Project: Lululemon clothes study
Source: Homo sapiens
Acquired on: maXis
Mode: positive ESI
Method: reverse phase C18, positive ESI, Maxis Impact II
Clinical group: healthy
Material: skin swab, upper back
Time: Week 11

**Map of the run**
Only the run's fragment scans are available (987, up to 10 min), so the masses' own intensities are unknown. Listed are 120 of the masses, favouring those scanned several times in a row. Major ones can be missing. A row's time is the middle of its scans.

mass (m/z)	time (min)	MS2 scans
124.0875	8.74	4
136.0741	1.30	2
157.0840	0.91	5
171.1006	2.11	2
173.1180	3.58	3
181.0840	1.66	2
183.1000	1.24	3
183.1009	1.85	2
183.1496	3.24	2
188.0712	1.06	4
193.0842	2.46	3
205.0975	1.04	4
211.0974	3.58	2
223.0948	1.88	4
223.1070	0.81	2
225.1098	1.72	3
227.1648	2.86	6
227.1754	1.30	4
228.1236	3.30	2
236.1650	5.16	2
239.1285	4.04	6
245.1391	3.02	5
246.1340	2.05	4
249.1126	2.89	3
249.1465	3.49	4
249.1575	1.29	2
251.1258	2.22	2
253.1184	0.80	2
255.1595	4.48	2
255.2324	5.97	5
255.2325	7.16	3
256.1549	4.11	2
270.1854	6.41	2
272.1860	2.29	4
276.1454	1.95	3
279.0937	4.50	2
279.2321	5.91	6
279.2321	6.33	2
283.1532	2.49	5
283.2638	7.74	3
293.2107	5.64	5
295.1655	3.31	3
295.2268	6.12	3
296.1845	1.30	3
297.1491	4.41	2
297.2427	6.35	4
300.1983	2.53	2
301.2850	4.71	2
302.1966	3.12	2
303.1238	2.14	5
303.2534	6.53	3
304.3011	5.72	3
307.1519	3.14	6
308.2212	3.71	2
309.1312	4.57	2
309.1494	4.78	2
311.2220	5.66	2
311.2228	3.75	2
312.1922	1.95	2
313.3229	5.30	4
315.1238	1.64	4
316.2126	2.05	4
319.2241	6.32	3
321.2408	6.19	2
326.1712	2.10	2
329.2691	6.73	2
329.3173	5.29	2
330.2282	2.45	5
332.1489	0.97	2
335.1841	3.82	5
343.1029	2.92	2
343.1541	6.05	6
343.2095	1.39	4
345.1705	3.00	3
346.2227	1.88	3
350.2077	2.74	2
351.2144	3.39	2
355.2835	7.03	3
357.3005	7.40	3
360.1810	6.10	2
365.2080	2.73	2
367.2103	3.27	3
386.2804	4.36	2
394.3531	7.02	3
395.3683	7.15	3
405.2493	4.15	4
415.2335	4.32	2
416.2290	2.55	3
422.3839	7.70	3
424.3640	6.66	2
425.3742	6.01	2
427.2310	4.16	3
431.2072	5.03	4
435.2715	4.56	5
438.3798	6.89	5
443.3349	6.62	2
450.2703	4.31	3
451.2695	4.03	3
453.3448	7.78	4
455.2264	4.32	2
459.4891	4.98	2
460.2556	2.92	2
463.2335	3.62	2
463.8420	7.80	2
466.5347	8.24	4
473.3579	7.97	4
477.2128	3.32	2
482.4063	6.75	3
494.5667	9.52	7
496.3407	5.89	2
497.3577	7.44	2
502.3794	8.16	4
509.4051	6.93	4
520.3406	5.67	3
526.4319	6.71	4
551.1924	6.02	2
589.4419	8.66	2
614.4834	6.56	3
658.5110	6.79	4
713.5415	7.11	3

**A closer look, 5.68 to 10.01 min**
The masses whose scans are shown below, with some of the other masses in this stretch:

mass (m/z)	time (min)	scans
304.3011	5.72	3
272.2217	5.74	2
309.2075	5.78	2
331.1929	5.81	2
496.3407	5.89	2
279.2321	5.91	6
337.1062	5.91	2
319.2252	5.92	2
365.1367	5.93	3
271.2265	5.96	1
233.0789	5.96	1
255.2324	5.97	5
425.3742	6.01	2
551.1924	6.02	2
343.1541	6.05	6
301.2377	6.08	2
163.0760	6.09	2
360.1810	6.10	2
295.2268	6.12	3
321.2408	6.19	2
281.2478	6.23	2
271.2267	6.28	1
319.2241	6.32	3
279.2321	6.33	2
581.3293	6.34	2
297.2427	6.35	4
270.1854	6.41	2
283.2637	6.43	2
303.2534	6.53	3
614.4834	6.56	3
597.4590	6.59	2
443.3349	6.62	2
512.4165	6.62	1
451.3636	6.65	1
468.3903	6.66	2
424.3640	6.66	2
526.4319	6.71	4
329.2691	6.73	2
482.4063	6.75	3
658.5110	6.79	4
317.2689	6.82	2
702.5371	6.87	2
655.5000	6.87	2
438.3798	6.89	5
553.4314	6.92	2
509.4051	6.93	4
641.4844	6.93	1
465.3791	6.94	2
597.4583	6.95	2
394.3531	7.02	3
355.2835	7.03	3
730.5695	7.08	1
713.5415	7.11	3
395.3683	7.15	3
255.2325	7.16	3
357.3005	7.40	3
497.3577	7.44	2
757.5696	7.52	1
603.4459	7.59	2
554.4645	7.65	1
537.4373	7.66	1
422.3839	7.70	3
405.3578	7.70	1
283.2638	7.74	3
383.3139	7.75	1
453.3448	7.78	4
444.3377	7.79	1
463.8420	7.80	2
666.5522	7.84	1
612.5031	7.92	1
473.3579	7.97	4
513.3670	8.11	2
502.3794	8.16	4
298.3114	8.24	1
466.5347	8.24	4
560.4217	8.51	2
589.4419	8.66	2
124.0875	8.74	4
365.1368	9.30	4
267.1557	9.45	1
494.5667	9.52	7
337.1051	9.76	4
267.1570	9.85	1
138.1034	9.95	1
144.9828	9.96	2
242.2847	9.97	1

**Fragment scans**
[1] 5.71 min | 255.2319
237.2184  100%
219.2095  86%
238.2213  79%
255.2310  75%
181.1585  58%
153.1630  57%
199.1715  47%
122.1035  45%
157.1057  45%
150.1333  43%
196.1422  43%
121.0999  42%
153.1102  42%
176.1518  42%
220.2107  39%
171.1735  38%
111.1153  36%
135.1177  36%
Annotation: Ion formula probably C16H31O2+.

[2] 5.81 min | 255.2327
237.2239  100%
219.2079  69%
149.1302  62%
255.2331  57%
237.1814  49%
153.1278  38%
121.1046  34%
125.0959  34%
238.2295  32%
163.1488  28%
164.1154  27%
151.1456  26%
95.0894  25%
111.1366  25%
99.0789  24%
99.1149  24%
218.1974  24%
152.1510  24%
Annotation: Ion formula probably C16H31O2+. Much of the strong signal is not assigned to this ion.

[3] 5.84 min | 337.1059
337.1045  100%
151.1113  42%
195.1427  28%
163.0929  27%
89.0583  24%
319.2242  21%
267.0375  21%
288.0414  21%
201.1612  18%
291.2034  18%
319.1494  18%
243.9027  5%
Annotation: Ion formula probably C20H17O5+. Possibly formed in the source.

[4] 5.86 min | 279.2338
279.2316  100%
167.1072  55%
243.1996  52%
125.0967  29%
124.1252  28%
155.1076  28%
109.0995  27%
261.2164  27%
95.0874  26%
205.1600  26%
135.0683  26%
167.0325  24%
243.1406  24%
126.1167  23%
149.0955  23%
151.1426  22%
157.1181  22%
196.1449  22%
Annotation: Ion formula C18H31O2+; adduct and structure open. A better scan would help confirm this.

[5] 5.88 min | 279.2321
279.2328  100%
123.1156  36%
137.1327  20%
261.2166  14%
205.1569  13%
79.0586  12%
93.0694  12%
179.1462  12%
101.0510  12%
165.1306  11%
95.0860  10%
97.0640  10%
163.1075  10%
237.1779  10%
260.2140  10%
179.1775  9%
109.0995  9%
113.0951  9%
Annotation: Ion formula C18H31O2+; adduct and structure open.

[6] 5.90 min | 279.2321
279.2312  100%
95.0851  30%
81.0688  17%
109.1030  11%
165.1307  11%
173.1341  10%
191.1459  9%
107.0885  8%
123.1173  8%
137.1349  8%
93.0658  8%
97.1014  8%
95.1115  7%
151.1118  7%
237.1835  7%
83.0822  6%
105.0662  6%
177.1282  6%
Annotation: Ion formula C18H31O2+; adduct and structure open.

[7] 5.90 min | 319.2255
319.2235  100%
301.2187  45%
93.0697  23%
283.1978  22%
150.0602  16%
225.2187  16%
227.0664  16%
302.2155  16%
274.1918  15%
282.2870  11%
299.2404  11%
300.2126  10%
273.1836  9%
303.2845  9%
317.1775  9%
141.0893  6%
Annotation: Ion formula probably C20H31O3+. A better scan would help confirm this.

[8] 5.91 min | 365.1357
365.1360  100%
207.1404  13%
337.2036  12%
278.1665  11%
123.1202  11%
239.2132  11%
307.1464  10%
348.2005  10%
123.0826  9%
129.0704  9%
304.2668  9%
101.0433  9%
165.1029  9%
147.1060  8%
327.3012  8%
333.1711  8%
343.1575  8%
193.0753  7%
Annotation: Ion formula C20H22NaO5+; adduct and structure open. This ion alone may not settle the call.

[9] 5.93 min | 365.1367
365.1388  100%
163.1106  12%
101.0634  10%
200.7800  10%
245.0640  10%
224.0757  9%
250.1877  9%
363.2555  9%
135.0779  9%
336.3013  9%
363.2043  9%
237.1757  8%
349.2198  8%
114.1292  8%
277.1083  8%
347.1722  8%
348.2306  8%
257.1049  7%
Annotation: Ion formula C20H22NaO5+; adduct and structure open. This ion alone may not settle the call.

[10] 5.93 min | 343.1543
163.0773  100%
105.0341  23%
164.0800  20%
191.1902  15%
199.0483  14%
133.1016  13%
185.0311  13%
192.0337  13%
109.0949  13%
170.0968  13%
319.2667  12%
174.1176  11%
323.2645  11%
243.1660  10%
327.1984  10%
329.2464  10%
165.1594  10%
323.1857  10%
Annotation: Likely Di(propylene glycol) dibenzoate, CC(COCC(C)OC(=O)c1ccccc1)OC(=O)c1ccccc1 or a close isomer (C20H22O5, [M+H]+). Much of the strong signal is not assigned to this ion.

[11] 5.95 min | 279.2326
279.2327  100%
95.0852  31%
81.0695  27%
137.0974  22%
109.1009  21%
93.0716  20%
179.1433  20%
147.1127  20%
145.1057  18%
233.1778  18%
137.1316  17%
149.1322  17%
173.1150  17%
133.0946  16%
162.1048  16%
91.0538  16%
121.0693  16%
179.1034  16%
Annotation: Ion formula probably C18H31O2+.

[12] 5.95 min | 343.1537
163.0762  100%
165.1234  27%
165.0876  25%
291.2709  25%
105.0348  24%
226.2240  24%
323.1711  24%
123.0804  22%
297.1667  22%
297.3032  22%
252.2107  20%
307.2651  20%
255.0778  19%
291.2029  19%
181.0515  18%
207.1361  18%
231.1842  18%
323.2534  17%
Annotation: Ion formula probably C20H23O5+. Much of the strong signal is not assigned to this ion.

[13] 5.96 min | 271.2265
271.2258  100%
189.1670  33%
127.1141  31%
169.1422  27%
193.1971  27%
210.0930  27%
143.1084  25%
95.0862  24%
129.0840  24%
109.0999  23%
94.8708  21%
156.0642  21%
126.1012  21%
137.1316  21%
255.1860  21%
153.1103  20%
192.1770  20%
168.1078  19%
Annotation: Ion formula probably C16H31O3+. A better scan would help confirm this. Much of the strong signal is not assigned to this ion.

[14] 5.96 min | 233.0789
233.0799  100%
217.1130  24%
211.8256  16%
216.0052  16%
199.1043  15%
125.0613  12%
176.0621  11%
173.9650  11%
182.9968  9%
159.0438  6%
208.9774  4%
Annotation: Ion formula probably C11H14NaO4+. A better scan would help confirm this.

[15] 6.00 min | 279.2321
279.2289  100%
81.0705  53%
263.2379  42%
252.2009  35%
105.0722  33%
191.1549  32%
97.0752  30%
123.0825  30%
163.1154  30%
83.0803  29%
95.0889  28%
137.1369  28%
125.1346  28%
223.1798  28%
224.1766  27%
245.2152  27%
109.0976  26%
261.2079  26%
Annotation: Ion formula probably C18H31O2+. Much of the strong signal is not assigned to this ion.

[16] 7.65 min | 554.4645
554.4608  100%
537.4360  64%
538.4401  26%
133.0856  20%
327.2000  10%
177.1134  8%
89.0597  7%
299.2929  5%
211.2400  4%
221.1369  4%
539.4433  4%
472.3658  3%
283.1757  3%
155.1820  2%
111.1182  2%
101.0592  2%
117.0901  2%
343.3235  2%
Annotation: [M+NH4]+ of C29H60O8; a weak lead is CCCCCCCCCCCCCCCOCCOCCOCCOCCOCCOCCOCCO or something close to it. Likely class: Organooxygen compounds.
Assigned peaks: 211.2400: C15H31+; 283.1757: C12H27O7+; 299.2929: C19H39O2+; 327.2000: C14H31O8+; 537.4360: C29H61O8+ (NH3 lost); 554.4608: precursor

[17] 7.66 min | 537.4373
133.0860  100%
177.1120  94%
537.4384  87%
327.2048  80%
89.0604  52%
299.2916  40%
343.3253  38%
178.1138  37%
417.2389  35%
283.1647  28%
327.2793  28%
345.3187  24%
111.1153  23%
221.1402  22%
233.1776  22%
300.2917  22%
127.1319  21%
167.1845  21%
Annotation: Elutes with scan 16, and the two masses fit one molecule, C29H60O8, as [M+NH4]+ there and [M+H]+ here. That would make the ion C29H61O8+.

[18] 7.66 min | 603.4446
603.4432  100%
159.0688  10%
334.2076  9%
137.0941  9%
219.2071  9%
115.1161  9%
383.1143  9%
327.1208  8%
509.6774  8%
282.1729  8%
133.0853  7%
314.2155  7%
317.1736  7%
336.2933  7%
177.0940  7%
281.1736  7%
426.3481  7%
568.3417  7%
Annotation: Ion formula C31H64NaO9+; adduct and structure open. This ion alone may not settle the call.

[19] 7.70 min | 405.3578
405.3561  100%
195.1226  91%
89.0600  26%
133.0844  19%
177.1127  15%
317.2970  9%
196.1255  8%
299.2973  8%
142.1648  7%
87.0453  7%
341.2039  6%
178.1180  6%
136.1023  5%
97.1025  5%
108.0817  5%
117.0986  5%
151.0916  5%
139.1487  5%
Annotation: [M+H]+ of C23H48O5; a weak lead is 2-[2-[2-(2-pentadecoxyethoxy)ethoxy]ethoxy]ethanol, CCCCCCCCCCCCCCCOCCOCCOCCOCCO or something close to it. Likely class: Organooxygen compounds.
Assigned peaks: 87.0453: C4H7O2+; 97.1025: C7H13+; 139.1487: C10H19+; 195.1226: C8H19O5+; 299.2973: C19H39O2+; 405.3561: precursor

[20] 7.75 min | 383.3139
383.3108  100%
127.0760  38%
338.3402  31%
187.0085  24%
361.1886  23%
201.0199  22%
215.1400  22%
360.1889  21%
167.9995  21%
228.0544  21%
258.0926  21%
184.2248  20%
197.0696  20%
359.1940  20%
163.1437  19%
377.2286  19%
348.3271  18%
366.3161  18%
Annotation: Ion formula probably C21H44NaO4+. This ion alone may not settle the call. Much of the strong signal is not assigned to this ion.

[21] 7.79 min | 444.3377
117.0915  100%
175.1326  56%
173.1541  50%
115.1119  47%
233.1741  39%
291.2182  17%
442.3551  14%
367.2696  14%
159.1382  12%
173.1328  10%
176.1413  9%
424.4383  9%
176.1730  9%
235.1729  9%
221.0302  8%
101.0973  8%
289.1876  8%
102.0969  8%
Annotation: No annotation.

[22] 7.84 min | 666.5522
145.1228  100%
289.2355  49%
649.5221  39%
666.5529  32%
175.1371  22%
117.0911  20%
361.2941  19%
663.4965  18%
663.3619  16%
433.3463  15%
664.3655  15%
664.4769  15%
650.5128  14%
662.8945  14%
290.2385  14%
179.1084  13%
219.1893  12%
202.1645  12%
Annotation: Ion formula probably C36H76NO9+. This ion alone may not settle the call.
Assigned peaks: 117.0911: C6H13O2+; 145.1228: C8H17O2+; 179.1084: C11H15O2+; 289.2355: C16H33O4+; 361.2941: C20H41O5+; 649.5221: C36H73O9+ (NH3 lost); 650.5128: C35H72NO9+ (CH4 lost); 666.5529: precursor

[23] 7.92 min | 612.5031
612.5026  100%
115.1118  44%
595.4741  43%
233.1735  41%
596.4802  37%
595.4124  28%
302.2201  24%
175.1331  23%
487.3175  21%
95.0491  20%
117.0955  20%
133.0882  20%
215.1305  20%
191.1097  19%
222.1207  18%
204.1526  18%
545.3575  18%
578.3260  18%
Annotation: Ion formula probably C32H70NO9+. A better scan would help confirm this.

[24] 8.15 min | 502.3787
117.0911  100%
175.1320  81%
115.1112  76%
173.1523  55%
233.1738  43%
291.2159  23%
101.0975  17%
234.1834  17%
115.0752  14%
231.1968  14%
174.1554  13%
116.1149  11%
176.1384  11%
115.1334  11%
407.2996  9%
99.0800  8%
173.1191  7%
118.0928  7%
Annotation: Tentative formulas, best first: C27H52NO7+ 0.09.

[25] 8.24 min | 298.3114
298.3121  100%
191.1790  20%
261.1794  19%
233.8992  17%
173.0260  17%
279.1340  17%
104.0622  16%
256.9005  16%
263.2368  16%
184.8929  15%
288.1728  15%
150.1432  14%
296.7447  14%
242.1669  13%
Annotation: Ion formula probably C19H40NO+. A better scan would help confirm this. Much of the strong signal is not assigned to this ion.

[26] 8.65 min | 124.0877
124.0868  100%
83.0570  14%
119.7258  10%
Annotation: Ion formula C6H10N3+; adduct and structure open. A better scan would help confirm this.

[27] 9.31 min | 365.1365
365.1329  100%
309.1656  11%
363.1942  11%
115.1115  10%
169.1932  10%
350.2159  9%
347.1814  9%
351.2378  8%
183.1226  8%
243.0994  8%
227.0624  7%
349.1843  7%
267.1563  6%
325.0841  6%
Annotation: Ion formula probably C20H22NaO5+. This ion alone may not settle the call.

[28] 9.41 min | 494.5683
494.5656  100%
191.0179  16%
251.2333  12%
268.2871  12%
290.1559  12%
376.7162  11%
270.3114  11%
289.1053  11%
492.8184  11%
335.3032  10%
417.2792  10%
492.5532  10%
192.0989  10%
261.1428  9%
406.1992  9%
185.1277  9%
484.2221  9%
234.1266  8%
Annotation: Ion formula probably C34H72N+. A better scan would help confirm this. Much of the strong signal is not assigned to this ion.

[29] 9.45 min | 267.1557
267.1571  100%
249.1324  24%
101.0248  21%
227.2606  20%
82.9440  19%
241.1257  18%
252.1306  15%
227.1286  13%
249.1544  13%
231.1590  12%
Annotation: Ion formula probably C15H23O4+. A better scan would help confirm this.

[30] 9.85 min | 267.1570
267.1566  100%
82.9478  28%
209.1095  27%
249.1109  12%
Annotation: Ion formula probably C13H24NaO4+. A better scan would help confirm this.

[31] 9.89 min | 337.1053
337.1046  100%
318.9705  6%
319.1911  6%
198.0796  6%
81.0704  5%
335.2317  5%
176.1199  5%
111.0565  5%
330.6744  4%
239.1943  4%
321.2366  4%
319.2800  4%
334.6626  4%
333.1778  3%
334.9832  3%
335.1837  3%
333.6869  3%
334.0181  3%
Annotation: Low-mass fragments fit 111.0565 C5H7N2O+, 81.0704 C6H9+.

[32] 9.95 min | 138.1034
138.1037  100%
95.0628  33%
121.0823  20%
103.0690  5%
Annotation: Ion formula probably C7H12N3+. A better scan would help confirm this.

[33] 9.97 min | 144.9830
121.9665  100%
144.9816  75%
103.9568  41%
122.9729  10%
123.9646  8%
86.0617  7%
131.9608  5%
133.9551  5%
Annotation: Reads as inorganic or metal-containing ion.

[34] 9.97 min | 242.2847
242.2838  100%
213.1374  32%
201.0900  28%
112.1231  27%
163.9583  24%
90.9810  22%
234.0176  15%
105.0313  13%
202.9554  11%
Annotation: Ion formula probably C16H36N+. A better scan would help confirm this.

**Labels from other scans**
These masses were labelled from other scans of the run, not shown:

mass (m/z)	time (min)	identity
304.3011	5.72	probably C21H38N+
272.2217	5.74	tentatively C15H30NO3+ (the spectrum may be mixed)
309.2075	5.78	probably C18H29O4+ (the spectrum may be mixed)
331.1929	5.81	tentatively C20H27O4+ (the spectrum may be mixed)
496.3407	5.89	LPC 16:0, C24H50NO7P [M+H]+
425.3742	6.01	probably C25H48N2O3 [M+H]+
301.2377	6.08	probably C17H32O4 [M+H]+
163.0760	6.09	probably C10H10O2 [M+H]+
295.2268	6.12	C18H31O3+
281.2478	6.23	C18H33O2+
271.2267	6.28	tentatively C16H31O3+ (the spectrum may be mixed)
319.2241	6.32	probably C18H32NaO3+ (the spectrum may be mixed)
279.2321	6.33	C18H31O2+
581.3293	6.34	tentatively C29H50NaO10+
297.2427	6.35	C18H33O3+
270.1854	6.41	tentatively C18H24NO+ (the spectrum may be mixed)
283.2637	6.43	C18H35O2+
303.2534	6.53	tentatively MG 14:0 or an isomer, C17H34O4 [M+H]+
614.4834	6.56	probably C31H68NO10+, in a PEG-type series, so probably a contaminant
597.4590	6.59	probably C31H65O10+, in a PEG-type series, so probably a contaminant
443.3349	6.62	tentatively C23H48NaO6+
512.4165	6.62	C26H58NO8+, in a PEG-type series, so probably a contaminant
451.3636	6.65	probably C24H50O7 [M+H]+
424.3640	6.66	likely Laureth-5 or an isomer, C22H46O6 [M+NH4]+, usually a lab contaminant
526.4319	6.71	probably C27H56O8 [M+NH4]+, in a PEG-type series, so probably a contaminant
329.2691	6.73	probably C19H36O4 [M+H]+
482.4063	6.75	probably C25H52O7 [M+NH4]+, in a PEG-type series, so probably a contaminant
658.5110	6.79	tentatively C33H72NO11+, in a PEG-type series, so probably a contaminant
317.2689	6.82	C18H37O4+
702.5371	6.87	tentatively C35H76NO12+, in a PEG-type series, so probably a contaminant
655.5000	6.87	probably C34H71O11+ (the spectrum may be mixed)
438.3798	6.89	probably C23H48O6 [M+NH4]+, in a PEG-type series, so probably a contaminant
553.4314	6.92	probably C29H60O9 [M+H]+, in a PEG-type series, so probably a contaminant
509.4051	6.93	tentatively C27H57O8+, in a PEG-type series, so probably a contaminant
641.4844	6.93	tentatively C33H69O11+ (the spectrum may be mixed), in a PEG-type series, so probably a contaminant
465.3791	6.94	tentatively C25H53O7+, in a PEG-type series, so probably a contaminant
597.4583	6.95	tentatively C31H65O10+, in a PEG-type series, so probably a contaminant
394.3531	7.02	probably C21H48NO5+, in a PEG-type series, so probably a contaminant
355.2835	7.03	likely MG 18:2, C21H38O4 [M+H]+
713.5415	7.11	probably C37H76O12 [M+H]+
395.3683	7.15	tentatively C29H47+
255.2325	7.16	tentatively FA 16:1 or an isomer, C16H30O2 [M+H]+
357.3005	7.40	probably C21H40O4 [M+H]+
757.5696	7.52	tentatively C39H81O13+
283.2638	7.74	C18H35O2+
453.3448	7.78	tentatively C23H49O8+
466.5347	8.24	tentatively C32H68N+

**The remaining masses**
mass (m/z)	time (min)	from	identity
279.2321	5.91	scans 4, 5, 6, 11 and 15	probably C18H31O2+
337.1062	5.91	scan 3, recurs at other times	tentatively C20H17O5+ (perhaps background, or a peak's tail)
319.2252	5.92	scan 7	tentatively C20H31O3+
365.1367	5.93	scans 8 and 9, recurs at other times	probably C20H22NaO5+ (perhaps background, or a peak's tail)
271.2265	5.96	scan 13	tentatively C16H31O3+ (the spectrum may be mixed)
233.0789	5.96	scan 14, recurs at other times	tentatively C11H14NaO4+ (perhaps background, or a peak's tail)
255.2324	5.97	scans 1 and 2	tentatively C16H31O2+
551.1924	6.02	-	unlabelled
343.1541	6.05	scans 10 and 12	likely Di(propylene glycol) dibenzoate or an isomer, C20H22O5 [M+H]+ (the spectrum may be mixed), usually a lab contaminant
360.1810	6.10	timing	probably [M+NH4]+ of the molecule that gives 343.1541 (likely Di(propylene glycol) dibenzoate or an isomer), usually a lab contaminant
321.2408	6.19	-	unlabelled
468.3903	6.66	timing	probably [M+NH4]+ of the molecule that gives 451.3636 (C24H50O7)
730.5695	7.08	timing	probably [M+NH4]+ of the molecule that gives 713.5415 (C37H76O12)
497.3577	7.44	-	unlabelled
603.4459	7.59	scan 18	probably C31H64NaO9+
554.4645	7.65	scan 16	tentatively CCCCCCCCCCCCCCCOCCOCCOCCOCCOCCOCCOCCO or an isomer, C29H60O8 [M+NH4]+, usually a lab contaminant
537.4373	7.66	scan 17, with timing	probably [M+H]+ of the molecule that gives 554.4645 (tentatively CCCCCCCCCCCCCCCOCCOCCOCCOCCOCCOCCOCCO or an isomer), usually a lab contaminant
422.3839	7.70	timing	probably [M+NH4]+ of the molecule that gives 405.3578 (C23H48O5), usually a lab contaminant
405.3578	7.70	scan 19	tentatively 2-[2-[2-(2-pentadecoxyethoxy)ethoxy]ethoxy]ethanol or an isomer, C23H48O5 [M+H]+, usually a lab contaminant
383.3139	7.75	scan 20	tentatively C21H44NaO4+ (the spectrum may be mixed)
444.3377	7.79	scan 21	unlabelled
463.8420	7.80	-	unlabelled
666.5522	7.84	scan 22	tentatively C36H76NO9+
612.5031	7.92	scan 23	tentatively C32H70NO9+
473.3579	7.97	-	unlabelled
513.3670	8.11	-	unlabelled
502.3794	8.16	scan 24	unlabelled
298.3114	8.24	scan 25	tentatively C19H40NO+ (the spectrum may be mixed)
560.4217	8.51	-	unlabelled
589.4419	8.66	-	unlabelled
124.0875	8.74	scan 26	probably C6H10N3+
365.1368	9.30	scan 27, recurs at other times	tentatively C20H22NaO5+ (perhaps background, or a peak's tail)
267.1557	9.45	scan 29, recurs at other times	tentatively C15H23O4+ (perhaps background, or a peak's tail)
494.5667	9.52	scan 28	tentatively C34H72N+ (the spectrum may be mixed)
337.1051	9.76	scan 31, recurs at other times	unlabelled (perhaps background, or a peak's tail)
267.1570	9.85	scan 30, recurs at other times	tentatively C13H24NaO4+ (perhaps background, or a peak's tail)
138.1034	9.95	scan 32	tentatively C7H12N3+
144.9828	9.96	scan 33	probably an inorganic or metal-containing ion
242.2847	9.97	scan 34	tentatively C16H36N+

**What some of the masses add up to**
- At 6.05 min, 2 masses probably come from one molecule, likely Di(propylene glycol) dibenzoate or an isomer (C20H22O5), usually a lab contaminant: 343.1541 [M+H]+ and 360.1810 [M+NH4]+.
- At 6.65 min, 2 masses probably come from one molecule, C24H50O7: 451.3636 [M+H]+ and 468.3903 [M+NH4]+.
- At 7.11 min, 2 masses probably come from one molecule, C37H76O12: 713.5415 [M+H]+ and 730.5695 [M+NH4]+.
- At 7.65 min, 2 masses probably come from one molecule, tentatively CCCCCCCCCCCCCCCOCCOCCOCCOCCOCCOCCOCCO or an isomer (C29H60O8), usually a lab contaminant: 554.4645 [M+NH4]+ and 537.4373 [M+H]+.
- At 7.70 min, 2 masses probably come from one molecule, tentatively 2-[2-[2-(2-pentadecoxyethoxy)ethoxy]ethoxy]ethanol or an isomer (C23H48O5), usually a lab contaminant: 405.3578 [M+H]+ and 422.3839 [M+NH4]+.